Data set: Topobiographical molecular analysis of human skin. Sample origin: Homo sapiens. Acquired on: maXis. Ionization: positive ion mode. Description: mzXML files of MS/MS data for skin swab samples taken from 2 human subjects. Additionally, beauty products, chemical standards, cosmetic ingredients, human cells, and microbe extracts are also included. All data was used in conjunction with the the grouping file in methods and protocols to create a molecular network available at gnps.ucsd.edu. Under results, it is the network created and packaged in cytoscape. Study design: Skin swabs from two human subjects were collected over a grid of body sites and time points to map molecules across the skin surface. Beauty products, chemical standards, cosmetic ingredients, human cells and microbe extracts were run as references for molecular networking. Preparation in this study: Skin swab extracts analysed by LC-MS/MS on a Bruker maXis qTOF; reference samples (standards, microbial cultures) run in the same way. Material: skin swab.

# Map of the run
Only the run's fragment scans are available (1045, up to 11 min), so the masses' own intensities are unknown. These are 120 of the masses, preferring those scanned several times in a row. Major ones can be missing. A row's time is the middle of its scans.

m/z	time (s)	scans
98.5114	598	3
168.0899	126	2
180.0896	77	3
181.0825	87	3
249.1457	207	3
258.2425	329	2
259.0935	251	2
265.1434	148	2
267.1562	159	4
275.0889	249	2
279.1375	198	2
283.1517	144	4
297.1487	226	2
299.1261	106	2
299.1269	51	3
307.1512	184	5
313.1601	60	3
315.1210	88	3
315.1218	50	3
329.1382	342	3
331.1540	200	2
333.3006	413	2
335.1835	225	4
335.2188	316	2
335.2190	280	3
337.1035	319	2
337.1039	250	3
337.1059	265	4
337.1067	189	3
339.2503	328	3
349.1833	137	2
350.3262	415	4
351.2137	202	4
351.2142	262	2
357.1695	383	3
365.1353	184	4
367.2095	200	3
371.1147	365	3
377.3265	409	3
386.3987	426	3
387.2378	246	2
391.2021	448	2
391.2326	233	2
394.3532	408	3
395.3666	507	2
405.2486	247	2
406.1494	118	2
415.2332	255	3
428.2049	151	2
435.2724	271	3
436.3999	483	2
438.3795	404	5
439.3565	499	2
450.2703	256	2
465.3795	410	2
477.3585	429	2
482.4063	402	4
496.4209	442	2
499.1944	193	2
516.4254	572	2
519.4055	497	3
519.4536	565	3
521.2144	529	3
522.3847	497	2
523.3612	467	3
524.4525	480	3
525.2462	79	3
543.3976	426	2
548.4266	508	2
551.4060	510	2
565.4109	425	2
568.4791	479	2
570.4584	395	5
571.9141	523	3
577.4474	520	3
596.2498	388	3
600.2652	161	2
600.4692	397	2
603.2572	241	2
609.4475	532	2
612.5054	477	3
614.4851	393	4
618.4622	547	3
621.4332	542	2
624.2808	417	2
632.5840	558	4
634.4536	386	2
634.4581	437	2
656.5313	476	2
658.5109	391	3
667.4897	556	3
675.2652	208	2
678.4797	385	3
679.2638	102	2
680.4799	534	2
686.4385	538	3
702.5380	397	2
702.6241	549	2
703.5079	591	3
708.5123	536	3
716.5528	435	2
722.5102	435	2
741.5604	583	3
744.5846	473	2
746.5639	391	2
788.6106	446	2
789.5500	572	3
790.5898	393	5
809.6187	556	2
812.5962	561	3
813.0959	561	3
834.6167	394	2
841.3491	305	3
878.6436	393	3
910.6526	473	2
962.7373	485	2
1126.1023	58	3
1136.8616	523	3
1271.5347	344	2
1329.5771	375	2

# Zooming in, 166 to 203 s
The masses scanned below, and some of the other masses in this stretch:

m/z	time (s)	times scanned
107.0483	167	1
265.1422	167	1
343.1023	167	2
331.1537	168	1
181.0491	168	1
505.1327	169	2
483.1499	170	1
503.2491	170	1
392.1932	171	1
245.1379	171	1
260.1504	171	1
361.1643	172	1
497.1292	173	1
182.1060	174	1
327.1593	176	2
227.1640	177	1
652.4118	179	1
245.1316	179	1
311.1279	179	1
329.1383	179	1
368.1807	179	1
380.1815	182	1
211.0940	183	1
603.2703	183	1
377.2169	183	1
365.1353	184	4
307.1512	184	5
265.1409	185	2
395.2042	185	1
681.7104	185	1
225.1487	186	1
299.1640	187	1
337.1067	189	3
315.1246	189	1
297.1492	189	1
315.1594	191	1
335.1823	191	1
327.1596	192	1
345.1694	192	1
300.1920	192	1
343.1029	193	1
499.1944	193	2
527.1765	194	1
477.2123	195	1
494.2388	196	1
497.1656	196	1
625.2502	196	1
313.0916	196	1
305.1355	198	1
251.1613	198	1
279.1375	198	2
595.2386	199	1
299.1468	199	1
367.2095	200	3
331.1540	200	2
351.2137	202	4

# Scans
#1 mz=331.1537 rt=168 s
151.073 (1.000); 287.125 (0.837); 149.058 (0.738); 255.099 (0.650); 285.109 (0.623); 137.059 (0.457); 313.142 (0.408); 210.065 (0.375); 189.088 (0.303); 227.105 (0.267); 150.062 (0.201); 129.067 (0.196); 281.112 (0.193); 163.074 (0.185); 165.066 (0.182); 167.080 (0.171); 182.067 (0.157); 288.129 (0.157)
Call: C19H23O5+; most likely C19H22O5 as [M+H]+. No structure assigned.
Peaks: 137.059 C8H9O2+ loss of C11H14O3 | 149.058 C9H9O2+ loss of C10H14O3 | 151.073 C9H11O2+ loss of C10H12O3 | 163.074 C10H11O2+ loss of C9H12O3 | 189.088 C12H13O2+ loss of C7H10O3 | 227.105 C15H15O2+ loss of C4H8O3 | 255.099 C16H15O3+ loss of C3H8O2 | 285.109 C17H17O4+ loss of C2H6O | 287.125 C17H19O4+ loss of C2H4O | 313.142 C19H21O4+ loss of H2O

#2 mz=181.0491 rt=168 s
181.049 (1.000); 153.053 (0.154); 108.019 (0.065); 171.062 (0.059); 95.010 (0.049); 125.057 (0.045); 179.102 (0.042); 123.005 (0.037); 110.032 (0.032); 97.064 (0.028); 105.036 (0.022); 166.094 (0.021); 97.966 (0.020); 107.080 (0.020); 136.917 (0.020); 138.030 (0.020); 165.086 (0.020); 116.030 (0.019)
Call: Composition C9H9O4+; not identified further. A better scan would help confirm this.

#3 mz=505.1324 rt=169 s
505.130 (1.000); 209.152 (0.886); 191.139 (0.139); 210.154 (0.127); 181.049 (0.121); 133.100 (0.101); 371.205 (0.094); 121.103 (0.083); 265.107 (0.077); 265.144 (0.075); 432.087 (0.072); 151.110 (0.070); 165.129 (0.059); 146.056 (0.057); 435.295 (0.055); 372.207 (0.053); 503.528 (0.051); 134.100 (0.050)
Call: Best ion formula, uncertain: C22H26NaO12+. Another ion of the same compound would help confirm this.
Peaks: 181.049 C9H9O4+ | 191.139 C11H20NaO+ | 265.107 C14H17O5+ | 265.144 C15H21O4+ | 505.130 C22H26NaO12+ (precursor)

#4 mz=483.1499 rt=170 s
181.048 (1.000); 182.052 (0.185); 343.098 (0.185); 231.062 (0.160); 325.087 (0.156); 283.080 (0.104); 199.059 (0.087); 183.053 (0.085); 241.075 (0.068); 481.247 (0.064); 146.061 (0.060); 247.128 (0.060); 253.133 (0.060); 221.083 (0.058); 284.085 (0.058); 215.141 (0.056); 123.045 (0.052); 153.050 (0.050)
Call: Best ion formula, uncertain: C22H27O12+. Another ion of the same compound would help confirm this.
Peaks: 123.045 C7H7O2+ | 181.048 C9H9O4+ | 199.059 C9H11O5+ | 215.141 C15H19O+ | 231.062 C13H11O4+ | 283.080 C13H15O7+ | 325.087 C15H17O8+ loss of C7H10O4 | 343.098 C15H19O9+ loss of C7H8O3

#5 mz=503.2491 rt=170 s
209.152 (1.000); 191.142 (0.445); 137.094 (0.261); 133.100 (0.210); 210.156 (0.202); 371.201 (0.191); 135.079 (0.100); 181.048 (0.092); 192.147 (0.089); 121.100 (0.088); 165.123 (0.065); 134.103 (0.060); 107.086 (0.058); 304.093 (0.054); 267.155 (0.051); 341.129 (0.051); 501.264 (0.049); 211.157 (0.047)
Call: C24H39O11+; most likely C24H38O11 as [M+H]+. No structure assigned.
Structure candidates for C24H38O11 [M+H]+, most likely first: CC1=C(C=CC(C)OC2OC(COC3OCC(O)C(O)C3O)C(O)C(O)C2O)C(C)(C)CC(=O)C1 (0.16) | other (0.84)
Peaks: 107.086 C8H11+ | 121.100 C9H13+ | 133.100 C10H13+ | 135.079 C9H11O+ | 137.094 C9H13O+ | 181.048 C9H9O4+ | 191.142 C13H19O+ | 209.152 C13H21O2+ | 267.155 C15H23O4+ | 371.201 C19H31O7+ loss of C5H8O4

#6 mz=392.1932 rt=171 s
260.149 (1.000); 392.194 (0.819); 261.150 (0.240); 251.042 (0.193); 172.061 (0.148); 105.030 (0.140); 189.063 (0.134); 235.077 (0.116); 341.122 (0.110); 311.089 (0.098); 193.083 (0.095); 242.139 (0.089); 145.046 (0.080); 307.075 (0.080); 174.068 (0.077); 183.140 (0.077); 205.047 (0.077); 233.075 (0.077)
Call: C18H26N5O5+; most likely C18H25N5O5 as [M+H]+. No structure assigned. A better scan would help confirm this.
Structure candidates for C18H25N5O5 [M+H]+, most likely first: CCCCCC(O)c1cnc2c3ncn(C4OC(CO)C(O)C4O)c3ncn12 (in silico) (0.16) | CCCCCC(O)C#Cc1nc(N)c2ncn(C3OC(CO)C(O)C3O)c2n1 (0.09) | other (0.75)
Peaks: 105.030 C2H5N2O3+ | 251.042 C9H7N4O5+ loss of C9H19N | 260.149 C13H18N5O+ loss of C5H8O4 | 392.194 C18H26N5O5+ (precursor)

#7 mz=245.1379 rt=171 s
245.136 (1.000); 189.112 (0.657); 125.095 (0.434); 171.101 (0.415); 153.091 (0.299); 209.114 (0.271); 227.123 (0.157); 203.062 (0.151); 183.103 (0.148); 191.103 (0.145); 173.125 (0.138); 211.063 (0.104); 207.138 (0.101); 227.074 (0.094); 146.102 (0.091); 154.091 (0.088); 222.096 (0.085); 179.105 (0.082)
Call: Best ion formula, uncertain: C12H21O5+.
Structure candidates for C12H20O5 [M+H]+, most likely first: 4-acetyl-4-propan-2-ylheptanedioic acid, CC(=O)C(CCC(=O)O)(CCC(=O)O)C(C)C (0.06) | other (0.94)
Peaks: 125.095 C8H13O+ loss of C4H8O4 | 153.091 C9H13O2+ loss of C3H8O3 | 171.101 C9H15O3+ loss of C3H6O2 | 179.105 C11H15O2+ | 183.103 C10H15O3+ loss of C2H6O2 | 189.112 C9H17O4+ loss of C3H4O | 209.114 C12H17O3+ loss of 2 H2O | 245.136 C12H21O5+ (precursor)

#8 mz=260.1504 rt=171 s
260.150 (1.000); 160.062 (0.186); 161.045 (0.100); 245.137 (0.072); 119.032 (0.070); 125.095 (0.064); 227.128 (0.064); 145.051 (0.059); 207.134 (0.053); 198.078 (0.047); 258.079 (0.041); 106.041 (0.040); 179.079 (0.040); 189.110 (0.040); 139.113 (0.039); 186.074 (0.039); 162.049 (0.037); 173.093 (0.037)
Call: Best ion formula, uncertain: C13H18N5O+. A better scan would help confirm this.

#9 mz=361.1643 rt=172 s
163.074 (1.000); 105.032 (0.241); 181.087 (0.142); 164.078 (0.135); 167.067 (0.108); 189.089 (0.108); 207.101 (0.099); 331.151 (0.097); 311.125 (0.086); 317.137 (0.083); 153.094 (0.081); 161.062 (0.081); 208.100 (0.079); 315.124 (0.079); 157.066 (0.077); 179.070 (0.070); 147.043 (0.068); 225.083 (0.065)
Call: Composition C20H25O6+; not identified further.
Peaks: 105.032 C7H5O+ | 147.043 C9H7O2+ | 163.074 C10H11O2+ loss of C10H14O4 | 179.070 C10H11O3+ loss of C10H14O3 | 181.087 C10H13O3+ loss of C10H12O3 | 189.089 C12H13O2+ loss of C8H12O4 | 207.101 C12H15O3+ loss of C8H10O3 | 311.125 C19H19O4+ | 315.124 C18H19O5+ loss of C2H6O | 317.137 C18H21O5+ loss of C2H4O | 331.151 C19H23O5+ loss of CH2O

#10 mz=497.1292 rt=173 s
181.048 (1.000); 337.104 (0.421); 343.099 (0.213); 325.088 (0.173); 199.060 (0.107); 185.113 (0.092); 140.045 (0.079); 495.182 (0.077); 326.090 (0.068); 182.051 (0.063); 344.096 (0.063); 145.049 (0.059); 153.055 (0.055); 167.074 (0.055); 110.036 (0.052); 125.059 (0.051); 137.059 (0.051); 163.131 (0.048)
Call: [M+H]+ of C22H24O13; a weak lead is COc1cc(C(=O)OCC2OC(Oc3cc(C(=O)O)ccc3O)C(O)C(O)C2O)cc(OC)c1O or something close to it.
Peaks: 125.059 C7H9O2+ | 137.059 C8H9O2+ | 145.049 C6H9O4+ | 153.055 C8H9O3+ | 181.048 C9H9O4+ | 199.060 C9H11O5+ | 325.088 C15H17O8+ loss of C7H8O5 | 337.104 C20H17O5+ | 343.099 C15H19O9+ loss of C7H6O4

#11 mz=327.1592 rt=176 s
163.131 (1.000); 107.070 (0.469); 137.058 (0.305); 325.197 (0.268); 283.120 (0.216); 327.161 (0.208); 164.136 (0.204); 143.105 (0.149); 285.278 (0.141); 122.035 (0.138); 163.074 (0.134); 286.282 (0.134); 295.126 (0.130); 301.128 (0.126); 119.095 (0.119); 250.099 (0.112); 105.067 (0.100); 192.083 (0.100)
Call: Best ion formula, uncertain: C20H23O4+. Some main peaks are unassigned, so the spectrum may be mixed.

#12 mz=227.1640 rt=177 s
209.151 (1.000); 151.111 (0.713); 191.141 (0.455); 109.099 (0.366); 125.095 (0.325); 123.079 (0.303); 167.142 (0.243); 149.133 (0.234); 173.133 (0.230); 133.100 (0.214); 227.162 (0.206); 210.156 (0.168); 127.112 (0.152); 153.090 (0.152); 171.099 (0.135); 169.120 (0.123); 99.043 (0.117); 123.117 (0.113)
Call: C13H23O3+; most likely C13H22O3 as [M+H]+. No structure assigned.
Peaks: 99.043 C5H7O2+ loss of C8H16O | 109.099 C8H13+ loss of C5H10O3 | 123.079 C8H11O+ loss of C5H12O2 | 123.117 C9H15+ loss of C4H8O3 | 125.095 C8H13O+ loss of C5H10O2 | 127.112 C8H15O+ loss of C5H8O2 | 133.100 C10H13+ | 149.133 C11H17+ loss of C2H6O3 | 151.111 C10H15O+ loss of C3H8O2 | 153.090 C9H13O2+ loss of C4H10O | 167.142 C11H19O+ loss of C2H4O2 | 169.120 C10H17O2+ loss of C3H6O | 171.099 C9H15O3+ loss of C4H8 | 173.133 C13H17+ loss of 3 H2O | 191.141 C13H19O+ loss of 2 H2O | 209.151 C13H21O2+ loss of H2O | 227.162 C13H23O3+ (precursor)

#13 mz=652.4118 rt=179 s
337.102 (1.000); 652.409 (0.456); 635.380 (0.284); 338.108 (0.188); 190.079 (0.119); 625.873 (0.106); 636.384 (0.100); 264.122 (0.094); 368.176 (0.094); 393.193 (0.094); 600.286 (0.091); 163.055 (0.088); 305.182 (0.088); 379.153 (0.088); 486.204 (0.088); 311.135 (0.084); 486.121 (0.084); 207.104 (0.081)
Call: Composition C28H62NO15+; not identified further. A better scan would help confirm this.

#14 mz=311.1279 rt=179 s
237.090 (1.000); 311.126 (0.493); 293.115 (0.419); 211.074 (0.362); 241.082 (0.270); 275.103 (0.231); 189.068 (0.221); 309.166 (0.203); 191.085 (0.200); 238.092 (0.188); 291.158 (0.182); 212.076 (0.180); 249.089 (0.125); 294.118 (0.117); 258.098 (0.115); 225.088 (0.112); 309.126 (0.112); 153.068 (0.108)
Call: C19H19O4+; most likely C19H18O4 as [M+H]+. No structure assigned.
Structure candidates for C19H18O4 [M+H]+, most likely first: O=C1CCc2ccc(O)c(c2)-c2cc(ccc2O)CCC2OC12 (0.09) | O=C1C=CC(O)Cc2ccc(O)c(c2)-c2cc(ccc2O)CC1 (0.05) | O=C1Cc2ccc(O)c(c2)-c2cc(ccc2O)CCCC2OC12 (0.05) | O=C1C=CCCc2ccc(O)c(c2)-c2cc(ccc2O)CC1O (0.04) | other (0.77)
Peaks: 153.068 C12H9+ loss of C7H10O4 | 189.068 C15H9+ loss of C4H10O4 | 191.085 C15H11+ loss of C4H8O4 | 211.074 C14H11O2+ loss of C5H8O2 | 225.088 C15H13O2+ loss of C4H6O2 | 237.090 C16H13O2+ loss of C3H6O2 | 241.082 C15H13O3+ loss of C4H6O | 249.089 C17H13O2+ loss of C2H6O2 | 275.103 C19H15O2+ loss of 2 H2O | 293.115 C19H17O3+ loss of H2O | 311.126 C19H19O4+ (precursor)

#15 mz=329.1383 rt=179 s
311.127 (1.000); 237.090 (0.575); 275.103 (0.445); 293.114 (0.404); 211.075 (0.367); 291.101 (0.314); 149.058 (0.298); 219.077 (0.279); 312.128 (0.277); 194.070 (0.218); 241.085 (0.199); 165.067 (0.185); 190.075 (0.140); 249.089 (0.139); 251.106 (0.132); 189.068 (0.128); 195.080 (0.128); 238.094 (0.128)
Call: C19H21O5+; most likely C19H20O5 as [M+H]+. No structure assigned.
Peaks: 149.058 C9H9O2+ loss of C10H12O3 | 165.067 C13H9+ loss of C6H12O5 | 195.080 C14H11O+ loss of C5H10O4 | 211.075 C14H11O2+ loss of C5H10O3 | 219.077 C16H11O+ | 237.090 C16H13O2+ loss of C3H8O3 | 241.085 C15H13O3+ loss of C4H8O2 | 249.089 C17H13O2+ | 251.106 C17H15O2+ loss of C2H6O3 | 275.103 C19H15O2+ loss of 3 H2O | 293.114 C19H17O3+ loss of 2 H2O | 311.127 C19H19O4+ loss of H2O

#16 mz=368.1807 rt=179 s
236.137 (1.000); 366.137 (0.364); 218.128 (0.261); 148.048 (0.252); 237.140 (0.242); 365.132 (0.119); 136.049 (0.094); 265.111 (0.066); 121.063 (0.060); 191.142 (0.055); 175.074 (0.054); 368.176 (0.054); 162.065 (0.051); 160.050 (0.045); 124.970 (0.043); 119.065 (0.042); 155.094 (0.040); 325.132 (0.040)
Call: C17H26N3O6+; most likely C17H25N3O6 as [M+H]+. No structure assigned. A better scan would help confirm this.
Structure candidates for C17H25N3O6 [M+H]+, most likely first: CCCCCC(O)c1cnc2ccn(C3OC(CO)C(O)C3O)c(=O)n12 (in silico) (0.12) | other (0.88)
Peaks: 121.063 C8H9O+ | 136.049 C6H6N3O+ | 148.048 C7H6N3O+ | 160.050 C8H6N3O+ | 162.065 C8H8N3O+ | 175.074 C11H11O2+ loss of C6H15N3O4 | 191.142 C13H19O+ loss of C4H7N3O5 | 218.128 C12H16N3O+ loss of C5H10O5 | 236.137 C12H18N3O2+ loss of C5H8O4 | 368.176 C17H26N3O6+ (precursor)

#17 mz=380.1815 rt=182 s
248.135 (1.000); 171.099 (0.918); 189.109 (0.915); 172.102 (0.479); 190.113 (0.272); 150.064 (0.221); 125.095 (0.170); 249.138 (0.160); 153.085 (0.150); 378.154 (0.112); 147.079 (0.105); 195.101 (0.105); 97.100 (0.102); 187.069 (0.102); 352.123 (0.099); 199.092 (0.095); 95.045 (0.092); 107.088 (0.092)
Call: C18H26N3O6+; most likely C18H25N3O6 as [M+H]+. No structure assigned.
Structure candidates for C18H25N3O6 [M+H]+, most likely first: CCCCCC(=O)Cc1cnc2ccn(C3OC(CO)C(O)C3O)c(=O)n12 (0.52) | other (0.48)
Peaks: 97.100 C7H13+ | 125.095 C8H13O+ | 147.079 C10H11O+ | 150.064 C7H8N3O+ | 153.085 C4H13N2O4+ | 171.099 C9H15O3+ | 187.069 C7H11N2O4+ loss of C11H15NO2 | 195.101 C11H15O3+ loss of C7H11N3O3 | 199.092 C5H15N2O6+ loss of C13H11N

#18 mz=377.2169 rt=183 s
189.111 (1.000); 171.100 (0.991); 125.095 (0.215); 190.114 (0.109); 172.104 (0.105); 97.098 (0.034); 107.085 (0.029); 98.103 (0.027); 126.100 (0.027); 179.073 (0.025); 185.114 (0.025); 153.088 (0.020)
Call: Composition C18H33O8+; not identified further.
Peaks: 125.095 C8H13O+ | 171.100 C9H15O3+ | 189.111 C9H17O4+ loss of C9H16O4

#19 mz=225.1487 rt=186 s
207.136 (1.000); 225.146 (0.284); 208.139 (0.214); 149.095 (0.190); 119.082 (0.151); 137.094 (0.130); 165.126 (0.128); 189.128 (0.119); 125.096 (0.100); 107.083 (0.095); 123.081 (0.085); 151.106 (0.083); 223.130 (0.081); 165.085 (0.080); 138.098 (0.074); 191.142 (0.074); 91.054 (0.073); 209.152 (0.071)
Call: C13H21O3+; most likely C13H20O3 as [M+H]+. No structure assigned.
Peaks: 91.054 C7H7+ loss of C6H14O3 | 123.081 C8H11O+ loss of C5H10O2 | 125.096 C8H13O+ loss of C5H8O2 | 137.094 C9H13O+ loss of C4H8O2 | 149.095 C10H13O+ loss of C3H8O2 | 165.126 C11H17O+ loss of C2H4O2 | 189.128 C13H17O+ loss of 2 H2O | 207.136 C13H19O2+ loss of H2O | 225.146 C13H21O3+ (precursor)

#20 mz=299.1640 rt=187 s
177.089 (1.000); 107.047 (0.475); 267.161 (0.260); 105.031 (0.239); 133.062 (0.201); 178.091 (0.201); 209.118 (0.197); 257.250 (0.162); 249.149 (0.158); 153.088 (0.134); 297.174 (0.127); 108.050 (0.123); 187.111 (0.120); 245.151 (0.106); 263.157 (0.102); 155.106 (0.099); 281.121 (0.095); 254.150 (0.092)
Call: Best ion formula, uncertain: C19H23O3+.
Peaks: 105.031 C7H5O+ loss of C12H18O2 | 107.047 C7H7O+ loss of C12H16O2 | 155.106 C9H15O2+ loss of C10H8O | 177.089 C11H13O2+ loss of C8H10O | 187.111 C13H15O+ loss of C6H8O2 | 209.118 C12H17O3+ loss of C7H6 | 245.151 C16H21O2+ loss of C3H2O | 249.149 C15H21O3+ loss of C4H2

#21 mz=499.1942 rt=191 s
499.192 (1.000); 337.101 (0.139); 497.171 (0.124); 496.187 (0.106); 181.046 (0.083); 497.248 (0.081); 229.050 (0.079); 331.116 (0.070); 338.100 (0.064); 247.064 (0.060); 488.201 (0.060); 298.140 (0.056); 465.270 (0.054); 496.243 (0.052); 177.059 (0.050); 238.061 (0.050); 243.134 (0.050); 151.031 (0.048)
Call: [M+Na]+ of C25H32O9; probably O=C(CCc1ccc(O)cc1)CC(CCc1ccc(O)cc1)OC1OC(CO)C(O)C(O)C1O or a near isomer. Another ion of the same compound would help confirm this.
Peaks: 181.046 C7H10NaO4+ | 229.050 C13H9O4+ | 337.101 C18H18NaO5+ loss of C7H14O4 | 499.192 C25H32NaO9+ (precursor)

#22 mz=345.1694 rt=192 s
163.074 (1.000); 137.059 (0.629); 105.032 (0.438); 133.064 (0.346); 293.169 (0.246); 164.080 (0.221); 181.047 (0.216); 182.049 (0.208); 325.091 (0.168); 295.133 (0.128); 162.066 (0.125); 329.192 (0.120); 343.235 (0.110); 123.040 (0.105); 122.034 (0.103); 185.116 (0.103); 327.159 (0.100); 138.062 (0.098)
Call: Composition C20H25O5+; not identified further.
Peaks: 105.032 C7H5O+ | 133.064 C9H9O+ | 137.059 C8H9O2+ | 163.074 C10H11O2+ loss of C10H14O3 | 181.047 C9H9O4+ loss of C11H16O | 185.116 C10H17O3+ loss of C10H8O2 | 295.133 C19H19O3+ | 327.159 C20H23O4+ loss of H2O

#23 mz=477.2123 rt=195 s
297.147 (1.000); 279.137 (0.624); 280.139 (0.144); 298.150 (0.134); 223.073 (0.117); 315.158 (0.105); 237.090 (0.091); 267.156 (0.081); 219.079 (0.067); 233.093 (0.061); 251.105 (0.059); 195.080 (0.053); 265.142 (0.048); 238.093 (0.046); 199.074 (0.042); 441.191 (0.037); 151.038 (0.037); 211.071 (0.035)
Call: Comes out with scan 21, and the two masses fit one molecule, C25H32O9, as [M+Na]+ there and [M+H]+ here. That would make the ion C25H33O9+.
Peaks: 195.080 C14H11O+ | 199.074 C13H11O2+ | 219.079 C16H11O+ | 223.073 C15H11O2+ | 233.093 C17H13O+ | 237.090 C16H13O2+ | 251.105 C17H15O2+ | 265.142 C15H21O4+ | 267.156 C15H23O4+ | 279.137 C19H19O2+ loss of C6H14O7 | 297.147 C19H21O3+ loss of C6H12O6 | 315.158 C19H23O4+ loss of C6H10O5

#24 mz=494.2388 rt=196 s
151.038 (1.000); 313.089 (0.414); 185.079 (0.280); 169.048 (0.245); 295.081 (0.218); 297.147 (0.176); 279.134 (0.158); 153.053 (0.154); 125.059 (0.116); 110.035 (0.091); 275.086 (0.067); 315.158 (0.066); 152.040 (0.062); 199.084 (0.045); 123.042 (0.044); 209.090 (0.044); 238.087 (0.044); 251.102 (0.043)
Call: Comes out with scan 21, and together they fit one molecule, C25H32O9, as [M+Na]+ there and [M+NH4]+ here. That would make the ion C25H36NO9+.
Peaks: 123.042 C7H7O2+ | 125.059 C7H9O2+ | 151.038 C8H7O3+ | 153.053 C8H9O3+ | 169.048 C8H9O4+ | 185.079 C9H13O4+ | 238.087 C15H12NO2+ | 251.102 C17H15O2+ | 295.081 C14H15O7+ loss of C11H21NO2 | 297.147 C19H21O3+ loss of C6H15NO6 | 313.089 C14H17O8+ loss of C11H19NO | 315.158 C19H23O4+ loss of C6H13NO5

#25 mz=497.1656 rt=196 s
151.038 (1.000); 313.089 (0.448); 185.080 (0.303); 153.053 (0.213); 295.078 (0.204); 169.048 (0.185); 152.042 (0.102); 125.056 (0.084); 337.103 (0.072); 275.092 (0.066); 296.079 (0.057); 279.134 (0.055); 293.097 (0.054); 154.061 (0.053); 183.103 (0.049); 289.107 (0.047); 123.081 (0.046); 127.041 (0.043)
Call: C23H29O12+; most likely C23H28O12 as [M+H]+. No structure assigned.
Structure candidates for C23H28O12 [M+H]+, most likely first: COc1cc(C(=O)OCC2OC(Oc3cc(OC)c(OC)c(OC)c3)C(O)C(O)C2O)ccc1O (0.52) | other (0.48)
Peaks: 123.081 C8H11O+ | 151.038 C8H7O3+ | 153.053 C8H9O3+ | 169.048 C8H9O4+ | 185.080 C9H13O4+ | 275.092 C15H15O5+ | 279.134 C19H19O2+ | 289.107 C16H17O5+ | 295.078 C14H15O7+ | 313.089 C14H17O8+ loss of C9H12O4 | 337.103 C20H17O5+

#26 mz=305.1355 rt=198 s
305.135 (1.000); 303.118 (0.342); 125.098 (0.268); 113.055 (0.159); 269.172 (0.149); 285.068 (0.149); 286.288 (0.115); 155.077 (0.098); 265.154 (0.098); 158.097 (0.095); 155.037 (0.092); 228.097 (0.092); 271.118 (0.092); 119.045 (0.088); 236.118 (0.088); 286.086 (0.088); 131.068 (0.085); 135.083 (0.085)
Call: Best ion formula, uncertain: C15H22NaO5+. Another ion of the same compound would help confirm this.

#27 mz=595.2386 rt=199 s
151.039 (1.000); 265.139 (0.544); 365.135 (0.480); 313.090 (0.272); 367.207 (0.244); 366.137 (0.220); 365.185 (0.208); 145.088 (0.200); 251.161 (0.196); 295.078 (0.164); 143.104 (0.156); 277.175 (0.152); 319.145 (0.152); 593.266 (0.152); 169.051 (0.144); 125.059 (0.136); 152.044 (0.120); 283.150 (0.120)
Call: Best ion formula, uncertain: C29H39O13+. A better scan would help confirm this.
Structure candidates for C29H38O13 [M+H]+, most likely first: COc1cc(C(=O)OCC2OC(OC3CC4(C)COC(C)(C3)C4(O)C=CC(C)=CC(=O)O)C(O)C(O)C2O)ccc1O (0.24) | other (0.76)
Peaks: 125.059 C7H9O2+ | 143.104 C8H15O2+ | 151.039 C8H7O3+ | 251.161 C15H23O3+ | 265.139 C15H21O4+ | 283.150 C15H23O5+ | 295.078 C14H15O7+ | 313.090 C14H17O8+ | 319.145 C25H19+ | 365.185 C27H25O+

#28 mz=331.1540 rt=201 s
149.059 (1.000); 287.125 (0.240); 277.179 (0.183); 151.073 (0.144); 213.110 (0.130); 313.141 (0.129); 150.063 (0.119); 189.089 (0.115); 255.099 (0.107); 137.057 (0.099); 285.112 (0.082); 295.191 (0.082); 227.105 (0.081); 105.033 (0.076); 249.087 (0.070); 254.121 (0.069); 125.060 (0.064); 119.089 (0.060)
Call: Composition C19H23O5+; not identified further.
Peaks: 105.033 C7H5O+ | 125.060 C7H9O2+ | 137.057 C8H9O2+ loss of C11H14O3 | 149.059 C9H9O2+ loss of C10H14O3 | 151.073 C9H11O2+ loss of C10H12O3 | 189.089 C12H13O2+ loss of C7H10O3 | 213.110 C11H17O4+ loss of C8H6O | 227.105 C15H15O2+ loss of C4H8O3 | 249.087 C17H13O2+ | 255.099 C16H15O3+ loss of C3H8O2 | 285.112 C17H17O4+ loss of C2H6O | 287.125 C17H19O4+ loss of C2H4O | 313.141 C19H21O4+ loss of H2O

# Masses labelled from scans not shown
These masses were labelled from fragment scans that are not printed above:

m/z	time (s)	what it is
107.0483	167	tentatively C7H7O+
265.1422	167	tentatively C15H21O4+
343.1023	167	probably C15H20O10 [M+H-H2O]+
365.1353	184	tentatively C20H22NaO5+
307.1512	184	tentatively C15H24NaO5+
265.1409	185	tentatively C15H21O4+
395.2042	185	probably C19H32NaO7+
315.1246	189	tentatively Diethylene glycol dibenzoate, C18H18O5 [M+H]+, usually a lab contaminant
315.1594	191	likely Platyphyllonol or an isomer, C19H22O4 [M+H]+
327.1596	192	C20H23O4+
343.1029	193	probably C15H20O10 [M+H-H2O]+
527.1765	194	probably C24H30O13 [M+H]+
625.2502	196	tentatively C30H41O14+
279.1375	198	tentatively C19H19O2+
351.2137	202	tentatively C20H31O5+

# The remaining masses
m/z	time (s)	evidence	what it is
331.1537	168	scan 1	probably C19H22O5 [M+H]+
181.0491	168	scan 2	probably C9H9O4+
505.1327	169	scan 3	tentatively C22H26NaO12+
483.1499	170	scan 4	tentatively C22H27O12+
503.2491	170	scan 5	probably C24H38O11 [M+H]+
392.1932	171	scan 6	probably C18H25N5O5 [M+H]+
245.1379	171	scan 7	tentatively C12H21O5+
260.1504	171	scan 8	tentatively C13H18N5O+
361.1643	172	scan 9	C20H25O6+
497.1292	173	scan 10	tentatively COc1cc(C(=O)OCC2OC(Oc3cc(C(=O)O)ccc3O)C(O)C(O)C2O)cc(OC)c1O or an isomer, C22H24O13 [M+H]+
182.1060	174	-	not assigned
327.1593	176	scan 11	tentatively C20H23O4+ (the spectrum may be mixed)
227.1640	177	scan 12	probably C13H22O3 [M+H]+
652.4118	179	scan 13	probably C28H62NO15+
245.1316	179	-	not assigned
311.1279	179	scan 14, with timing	probably [M+H-H2O]+ of the molecule that gives 329.1383 (C19H20O5)
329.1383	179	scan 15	probably C19H20O5 [M+H]+
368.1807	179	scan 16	probably C17H25N3O6 [M+H]+
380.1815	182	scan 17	probably C18H25N3O6 [M+H]+
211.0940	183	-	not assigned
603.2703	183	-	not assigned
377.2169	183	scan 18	C18H33O8+
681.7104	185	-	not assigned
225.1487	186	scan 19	probably C13H20O3 [M+H]+
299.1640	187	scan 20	tentatively C19H23O3+
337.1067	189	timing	probably [M+Na]+ of the molecule that gives 315.1246 (tentatively Diethylene glycol dibenzoate), usually a lab contaminant
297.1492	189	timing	probably [M+H-H2O]+ of the molecule that gives 315.1594 (likely Platyphyllonol or an isomer)
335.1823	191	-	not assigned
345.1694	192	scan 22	C20H25O5+
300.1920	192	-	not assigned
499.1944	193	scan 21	likely O=C(CCc1ccc(O)cc1)CC(CCc1ccc(O)cc1)OC1OC(CO)C(O)C(O)C1O or an isomer, C25H32O9 [M+Na]+
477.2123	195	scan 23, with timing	probably [M+H]+ of the molecule that gives 499.1944 (C25H32O9)
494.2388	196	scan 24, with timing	probably [M+NH4]+ of the molecule that gives 499.1944 (C25H32O9)
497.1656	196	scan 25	probably C23H28O12 [M+H]+
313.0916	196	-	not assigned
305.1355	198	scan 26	tentatively C15H22NaO5+
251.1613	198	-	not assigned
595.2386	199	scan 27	tentatively C29H39O13+
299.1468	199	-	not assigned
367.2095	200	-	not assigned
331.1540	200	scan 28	C19H23O5+

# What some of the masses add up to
- At 179 s, 2 masses probably come from one molecule, C19H20O5: 329.1383 [M+H]+ and 311.1279 [M+H-H2O]+.
- At 189 s, 2 masses probably come from one molecule, tentatively Diethylene glycol dibenzoate (C18H18O5), usually a lab contaminant: 315.1246 [M+H]+ and 337.1067 [M+Na]+.
- At 191 s, 2 masses probably come from one molecule, likely Platyphyllonol or an isomer (C19H22O4): 315.1594 [M+H]+ and 297.1492 [M+H-H2O]+.
- At 193 s, 3 masses probably come from one molecule, likely O=C(CCc1ccc(O)cc1)CC(CCc1ccc(O)cc1)OC1OC(CO)C(O)C(O)C1O or an isomer (C25H32O9): 499.1944 [M+Na]+, 477.2123 [M+H]+ and 494.2388 [M+NH4]+.